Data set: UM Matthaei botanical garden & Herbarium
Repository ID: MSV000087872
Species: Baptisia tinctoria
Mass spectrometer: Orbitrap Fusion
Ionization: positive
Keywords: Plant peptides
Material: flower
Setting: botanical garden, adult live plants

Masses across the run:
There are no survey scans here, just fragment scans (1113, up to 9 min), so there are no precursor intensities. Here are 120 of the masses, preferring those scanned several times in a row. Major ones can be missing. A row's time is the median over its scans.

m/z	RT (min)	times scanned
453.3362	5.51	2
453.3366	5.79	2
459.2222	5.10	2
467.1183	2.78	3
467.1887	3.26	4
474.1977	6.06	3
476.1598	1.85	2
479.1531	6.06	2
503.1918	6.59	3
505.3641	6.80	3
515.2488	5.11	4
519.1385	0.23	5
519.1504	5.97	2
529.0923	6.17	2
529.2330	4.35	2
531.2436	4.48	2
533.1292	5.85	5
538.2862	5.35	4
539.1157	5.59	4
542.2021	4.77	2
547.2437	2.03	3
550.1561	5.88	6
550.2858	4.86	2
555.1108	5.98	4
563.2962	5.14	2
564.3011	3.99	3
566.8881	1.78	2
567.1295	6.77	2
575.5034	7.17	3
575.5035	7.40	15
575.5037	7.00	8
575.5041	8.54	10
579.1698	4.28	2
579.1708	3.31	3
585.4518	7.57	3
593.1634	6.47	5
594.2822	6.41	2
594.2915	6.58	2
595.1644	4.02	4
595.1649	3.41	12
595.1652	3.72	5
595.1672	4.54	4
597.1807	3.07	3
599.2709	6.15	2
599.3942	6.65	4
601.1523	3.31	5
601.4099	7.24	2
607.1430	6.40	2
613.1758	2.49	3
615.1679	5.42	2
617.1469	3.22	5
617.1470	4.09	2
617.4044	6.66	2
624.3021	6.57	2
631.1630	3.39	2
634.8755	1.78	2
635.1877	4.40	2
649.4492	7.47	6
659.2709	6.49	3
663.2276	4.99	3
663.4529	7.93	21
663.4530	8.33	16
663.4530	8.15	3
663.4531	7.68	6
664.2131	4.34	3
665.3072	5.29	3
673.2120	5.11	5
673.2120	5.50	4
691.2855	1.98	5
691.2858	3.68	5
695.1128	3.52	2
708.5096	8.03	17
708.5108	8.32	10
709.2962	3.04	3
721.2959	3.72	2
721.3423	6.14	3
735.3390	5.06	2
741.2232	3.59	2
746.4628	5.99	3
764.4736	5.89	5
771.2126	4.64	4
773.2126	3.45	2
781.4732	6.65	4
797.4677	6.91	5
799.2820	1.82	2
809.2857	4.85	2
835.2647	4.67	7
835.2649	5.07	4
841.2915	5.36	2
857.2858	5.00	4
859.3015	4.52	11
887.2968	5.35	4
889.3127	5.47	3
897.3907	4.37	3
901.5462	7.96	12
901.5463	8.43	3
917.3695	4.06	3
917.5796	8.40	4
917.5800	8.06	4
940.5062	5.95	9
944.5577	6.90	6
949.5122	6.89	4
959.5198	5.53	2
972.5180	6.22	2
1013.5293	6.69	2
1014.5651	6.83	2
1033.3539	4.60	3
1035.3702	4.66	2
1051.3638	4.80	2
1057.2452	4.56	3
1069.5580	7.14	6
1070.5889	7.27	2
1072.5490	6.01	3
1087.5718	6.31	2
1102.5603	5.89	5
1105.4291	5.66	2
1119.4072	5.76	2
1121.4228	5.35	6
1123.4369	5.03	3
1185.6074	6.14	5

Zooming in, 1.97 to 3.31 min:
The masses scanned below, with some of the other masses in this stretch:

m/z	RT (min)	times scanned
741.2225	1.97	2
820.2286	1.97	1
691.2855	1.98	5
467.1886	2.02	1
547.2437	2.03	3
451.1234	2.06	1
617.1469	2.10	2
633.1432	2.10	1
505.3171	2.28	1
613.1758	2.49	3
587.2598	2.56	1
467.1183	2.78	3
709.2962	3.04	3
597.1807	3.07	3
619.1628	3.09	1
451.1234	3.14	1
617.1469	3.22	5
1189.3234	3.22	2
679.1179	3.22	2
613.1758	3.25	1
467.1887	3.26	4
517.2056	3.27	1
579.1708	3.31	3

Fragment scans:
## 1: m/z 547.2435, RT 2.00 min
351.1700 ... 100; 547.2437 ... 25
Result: Ion formula probably C31H35N2O7+.

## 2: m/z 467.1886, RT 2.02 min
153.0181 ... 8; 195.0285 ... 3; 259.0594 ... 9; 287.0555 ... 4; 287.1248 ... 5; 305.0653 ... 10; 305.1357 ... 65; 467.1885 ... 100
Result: Fragments: 305.1357 C15H22NaO5+, 287.1248 C15H20NaO4+, 195.0285 C9H7O5+, 153.0181 C7H5O4+. Ion C21H32NaO10+, likely [M+Na]+ of C21H32O10; structure open.

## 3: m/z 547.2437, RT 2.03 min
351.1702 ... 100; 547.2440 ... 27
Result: Ion formula probably C31H35N2O7+.

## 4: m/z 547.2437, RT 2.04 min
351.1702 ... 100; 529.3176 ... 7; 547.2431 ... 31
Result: Ion formula probably C31H35N2O7+.

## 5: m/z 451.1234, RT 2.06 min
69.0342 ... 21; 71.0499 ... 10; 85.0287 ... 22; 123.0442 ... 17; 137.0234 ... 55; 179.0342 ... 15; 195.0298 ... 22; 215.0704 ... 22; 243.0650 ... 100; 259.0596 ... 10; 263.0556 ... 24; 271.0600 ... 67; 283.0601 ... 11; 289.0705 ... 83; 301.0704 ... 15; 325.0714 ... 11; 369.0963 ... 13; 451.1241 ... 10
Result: Fragment formulas: 289.0705 C15H13O6+, 271.0600 C15H11O5+, 243.0650 C14H11O4+, 137.0234 C7H5O3+. Ion C21H23O11+, likely [M+H]+ of C21H22O11; structure open. Likely class: Flavonoids.

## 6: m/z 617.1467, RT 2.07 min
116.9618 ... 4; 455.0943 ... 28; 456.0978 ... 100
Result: Neutral losses: C6H10O5 to 455.0943. The ion is C27H30NaO15+. This scan alone may not settle the call. Some main peaks are unassigned, so the spectrum may be mixed.

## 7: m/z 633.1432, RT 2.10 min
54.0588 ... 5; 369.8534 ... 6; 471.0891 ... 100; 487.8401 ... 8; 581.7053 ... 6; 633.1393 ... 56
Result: Ion C27H30NaO16+, likely [M+Na]+ of C27H30O16; structure open. This ion alone may not settle the call.

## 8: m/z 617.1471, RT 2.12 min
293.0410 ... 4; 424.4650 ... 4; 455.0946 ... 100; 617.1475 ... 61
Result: Ion C27H30NaO15+, likely [M+Na]+ of C27H30O15; structure open.

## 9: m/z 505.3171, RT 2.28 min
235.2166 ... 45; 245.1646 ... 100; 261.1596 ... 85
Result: The ion is C30H41N4O3+.

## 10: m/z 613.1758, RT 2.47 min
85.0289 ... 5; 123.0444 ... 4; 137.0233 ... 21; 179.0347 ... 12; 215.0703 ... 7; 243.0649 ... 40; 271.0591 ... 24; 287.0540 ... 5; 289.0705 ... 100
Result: The ion is C27H33O16+. Likely class: Flavonoids.

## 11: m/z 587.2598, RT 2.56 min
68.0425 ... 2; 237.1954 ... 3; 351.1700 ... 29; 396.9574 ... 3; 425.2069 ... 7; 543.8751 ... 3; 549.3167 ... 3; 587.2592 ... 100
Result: Neutral losses: C6H10O5 to 425.2069. Formula candidates: C30H39N2O10+ 0.16.

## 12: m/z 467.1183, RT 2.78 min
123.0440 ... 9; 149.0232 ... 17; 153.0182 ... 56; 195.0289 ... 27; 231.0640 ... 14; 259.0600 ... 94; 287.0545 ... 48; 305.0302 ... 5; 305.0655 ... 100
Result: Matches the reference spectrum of Taxifolin 7-glucoside. Formula C21H22O12, ion [M+H]+, structure O=C1c2c(O)cc(OC3OC(CO)C(O)C(O)C3O)cc2OC(c2ccc(O)c(O)c2)C1O. No standard was run, so an isomer is possible. Class: Phenylpropanoids and polyketides / Flavonoids.

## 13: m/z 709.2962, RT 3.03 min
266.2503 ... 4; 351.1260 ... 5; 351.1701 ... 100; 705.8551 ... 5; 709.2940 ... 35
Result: Formula candidates: C37H45N2O12+ 0.20.

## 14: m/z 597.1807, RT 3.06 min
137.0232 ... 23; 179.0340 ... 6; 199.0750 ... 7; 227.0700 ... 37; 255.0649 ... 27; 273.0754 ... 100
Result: Fragment formulas: 273.0754 C15H13O5+, 255.0649 C15H11O4+, 227.0700 C14H11O3+. The ion is C27H33O15+. Likely class: Flavonoids.

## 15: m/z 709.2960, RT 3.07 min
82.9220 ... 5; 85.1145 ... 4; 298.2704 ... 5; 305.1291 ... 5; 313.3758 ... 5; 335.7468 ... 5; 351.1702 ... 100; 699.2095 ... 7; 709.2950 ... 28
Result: Formula candidates: C37H45N2O12+ 0.10.

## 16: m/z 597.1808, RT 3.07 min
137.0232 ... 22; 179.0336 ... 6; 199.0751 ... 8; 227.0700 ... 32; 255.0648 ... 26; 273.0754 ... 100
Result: Fragments: 273.0754 C15H13O5+, 255.0648 C15H11O4+, 227.0700 C14H11O3+, 137.0232 C7H5O3+. The ion is C27H33O15+. Likely class: Flavonoids.

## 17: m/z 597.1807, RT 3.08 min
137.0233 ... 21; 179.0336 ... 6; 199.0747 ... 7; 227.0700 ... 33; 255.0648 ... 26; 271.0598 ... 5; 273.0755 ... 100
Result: The ion is C27H33O15+. Likely class: Flavonoids.

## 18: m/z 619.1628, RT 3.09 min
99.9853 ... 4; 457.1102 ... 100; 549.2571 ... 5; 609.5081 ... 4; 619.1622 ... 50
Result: The ion is C27H32NaO15+.
Possible structures for C27H32O15 [M+Na]+ (probability): O=C1CC(c2ccc(O)cc2)Oc2cc(OC3OC(CO)C(O)C(O)C3O)cc(OC3OC(CO)C(O)C(O)C3O)c21, p=0.12; not listed, p=0.88

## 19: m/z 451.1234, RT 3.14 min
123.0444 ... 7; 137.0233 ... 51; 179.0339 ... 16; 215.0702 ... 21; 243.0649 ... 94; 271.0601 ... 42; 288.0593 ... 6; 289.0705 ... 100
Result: Ion C21H23O11+, likely [M+H]+ of C21H22O11; structure open. Likely class: Flavonoids.

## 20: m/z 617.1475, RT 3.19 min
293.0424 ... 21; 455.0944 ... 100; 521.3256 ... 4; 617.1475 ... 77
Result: Fragments: 455.0944 C21H20NaO10+, 293.0424 C15H10NaO5+. The ion is C27H30NaO15+.
Possible structures for C27H30O15 [M+Na]+ (probability): O=c1c(-c2ccc(OC3OC(CO)C(O)C(O)C3O)cc2)coc2cc(OC3OC(CO)C(O)C(O)C3O)cc(O)c12, p=0.05; O=C1C(=Cc2ccc(O)c(OC3OC(CO)C(O)C(O)C3O)c2)Oc2cc(OC3OC(CO)C(O)C(O)C3O)ccc21, p=0.05; O=c1cc(-c2ccc(OC3OC(CO)C(O)C(O)C3O)cc2)oc2cc(OC3OC(CO)C(O)C(O)C3O)cc(O)c12, p=0.05; not listed, p=0.85

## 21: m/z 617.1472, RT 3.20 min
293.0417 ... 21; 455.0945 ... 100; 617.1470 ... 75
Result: Assigned ions: 455.0945 C21H20NaO10+, 293.0417 C15H10NaO5+. Ion C27H30NaO15+, likely [M+Na]+ of C27H30O15; structure open.

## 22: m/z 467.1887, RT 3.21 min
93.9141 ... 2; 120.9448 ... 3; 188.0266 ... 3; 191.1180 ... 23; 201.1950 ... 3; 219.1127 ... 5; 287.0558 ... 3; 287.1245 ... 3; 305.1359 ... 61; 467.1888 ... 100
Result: Neutral losses: C6H10O5 to 305.1359. Assigned product ions: 305.1359 C15H22NaO5+, 287.1245 C15H20NaO4+. Ion formula probably C21H32NaO10+.

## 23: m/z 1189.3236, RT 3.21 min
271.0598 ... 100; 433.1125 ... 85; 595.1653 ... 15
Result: Assigned product ions: 433.1125 C21H21O10+, 271.0598 C15H11O5+. The ion is C54H61O30+.

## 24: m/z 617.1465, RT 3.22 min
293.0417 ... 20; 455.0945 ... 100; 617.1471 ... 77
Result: Neutral losses: C6H10O5 to 455.0945, C12H20O10 to 293.0417. Fragment formulas: 455.0945 C21H20NaO10+, 293.0417 C15H10NaO5+. Ion C27H30NaO15+, likely [M+Na]+ of C27H30O15; structure open.

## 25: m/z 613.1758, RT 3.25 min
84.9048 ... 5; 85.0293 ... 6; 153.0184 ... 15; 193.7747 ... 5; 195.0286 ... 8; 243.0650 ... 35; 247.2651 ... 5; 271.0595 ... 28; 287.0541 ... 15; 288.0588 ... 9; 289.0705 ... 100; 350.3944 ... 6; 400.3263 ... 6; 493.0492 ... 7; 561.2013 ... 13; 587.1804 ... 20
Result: Ion C27H33O16+, likely [M+H]+ of C27H32O16; structure open. Likely class: Flavonoids.

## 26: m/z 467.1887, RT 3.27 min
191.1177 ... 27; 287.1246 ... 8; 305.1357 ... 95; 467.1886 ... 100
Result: Neutral losses: C6H10O5 to 305.1357. Ion formula probably C21H32NaO10+.

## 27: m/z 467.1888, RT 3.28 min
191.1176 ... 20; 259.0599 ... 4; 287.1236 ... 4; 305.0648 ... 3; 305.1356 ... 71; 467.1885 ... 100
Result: Neutral losses: C6H10O5 to 305.1356. Ion formula probably C21H32NaO10+.

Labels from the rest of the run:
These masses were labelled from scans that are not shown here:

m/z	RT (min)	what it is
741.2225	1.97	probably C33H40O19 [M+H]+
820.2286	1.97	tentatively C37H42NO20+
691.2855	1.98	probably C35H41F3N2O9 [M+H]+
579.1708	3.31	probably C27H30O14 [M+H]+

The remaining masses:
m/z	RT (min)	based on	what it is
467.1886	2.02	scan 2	probably C21H32O10 [M+Na]+
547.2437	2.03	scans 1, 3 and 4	tentatively C31H35N2O7+
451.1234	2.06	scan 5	probably C21H22O11 [M+H]+
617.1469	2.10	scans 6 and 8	probably C27H30O15 [M+Na]+
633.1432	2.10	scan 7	probably C27H30O16 [M+Na]+
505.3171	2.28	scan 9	C30H41N4O3+
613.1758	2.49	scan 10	C27H33O16+
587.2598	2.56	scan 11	unknown
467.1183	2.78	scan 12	putatively Taxifolin 7-glucoside or an isomer, C21H22O12 [M+H]+
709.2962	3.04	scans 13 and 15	unknown
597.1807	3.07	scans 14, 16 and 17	C27H33O15+
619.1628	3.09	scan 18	C27H32NaO15+
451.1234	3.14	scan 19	probably C21H22O11 [M+H]+
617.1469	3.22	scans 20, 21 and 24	probably C27H30O15 [M+Na]+
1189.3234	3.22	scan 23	C54H61O30+
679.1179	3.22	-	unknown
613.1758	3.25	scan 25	probably C27H32O16 [M+H]+
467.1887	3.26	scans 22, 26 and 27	tentatively C21H32NaO10+
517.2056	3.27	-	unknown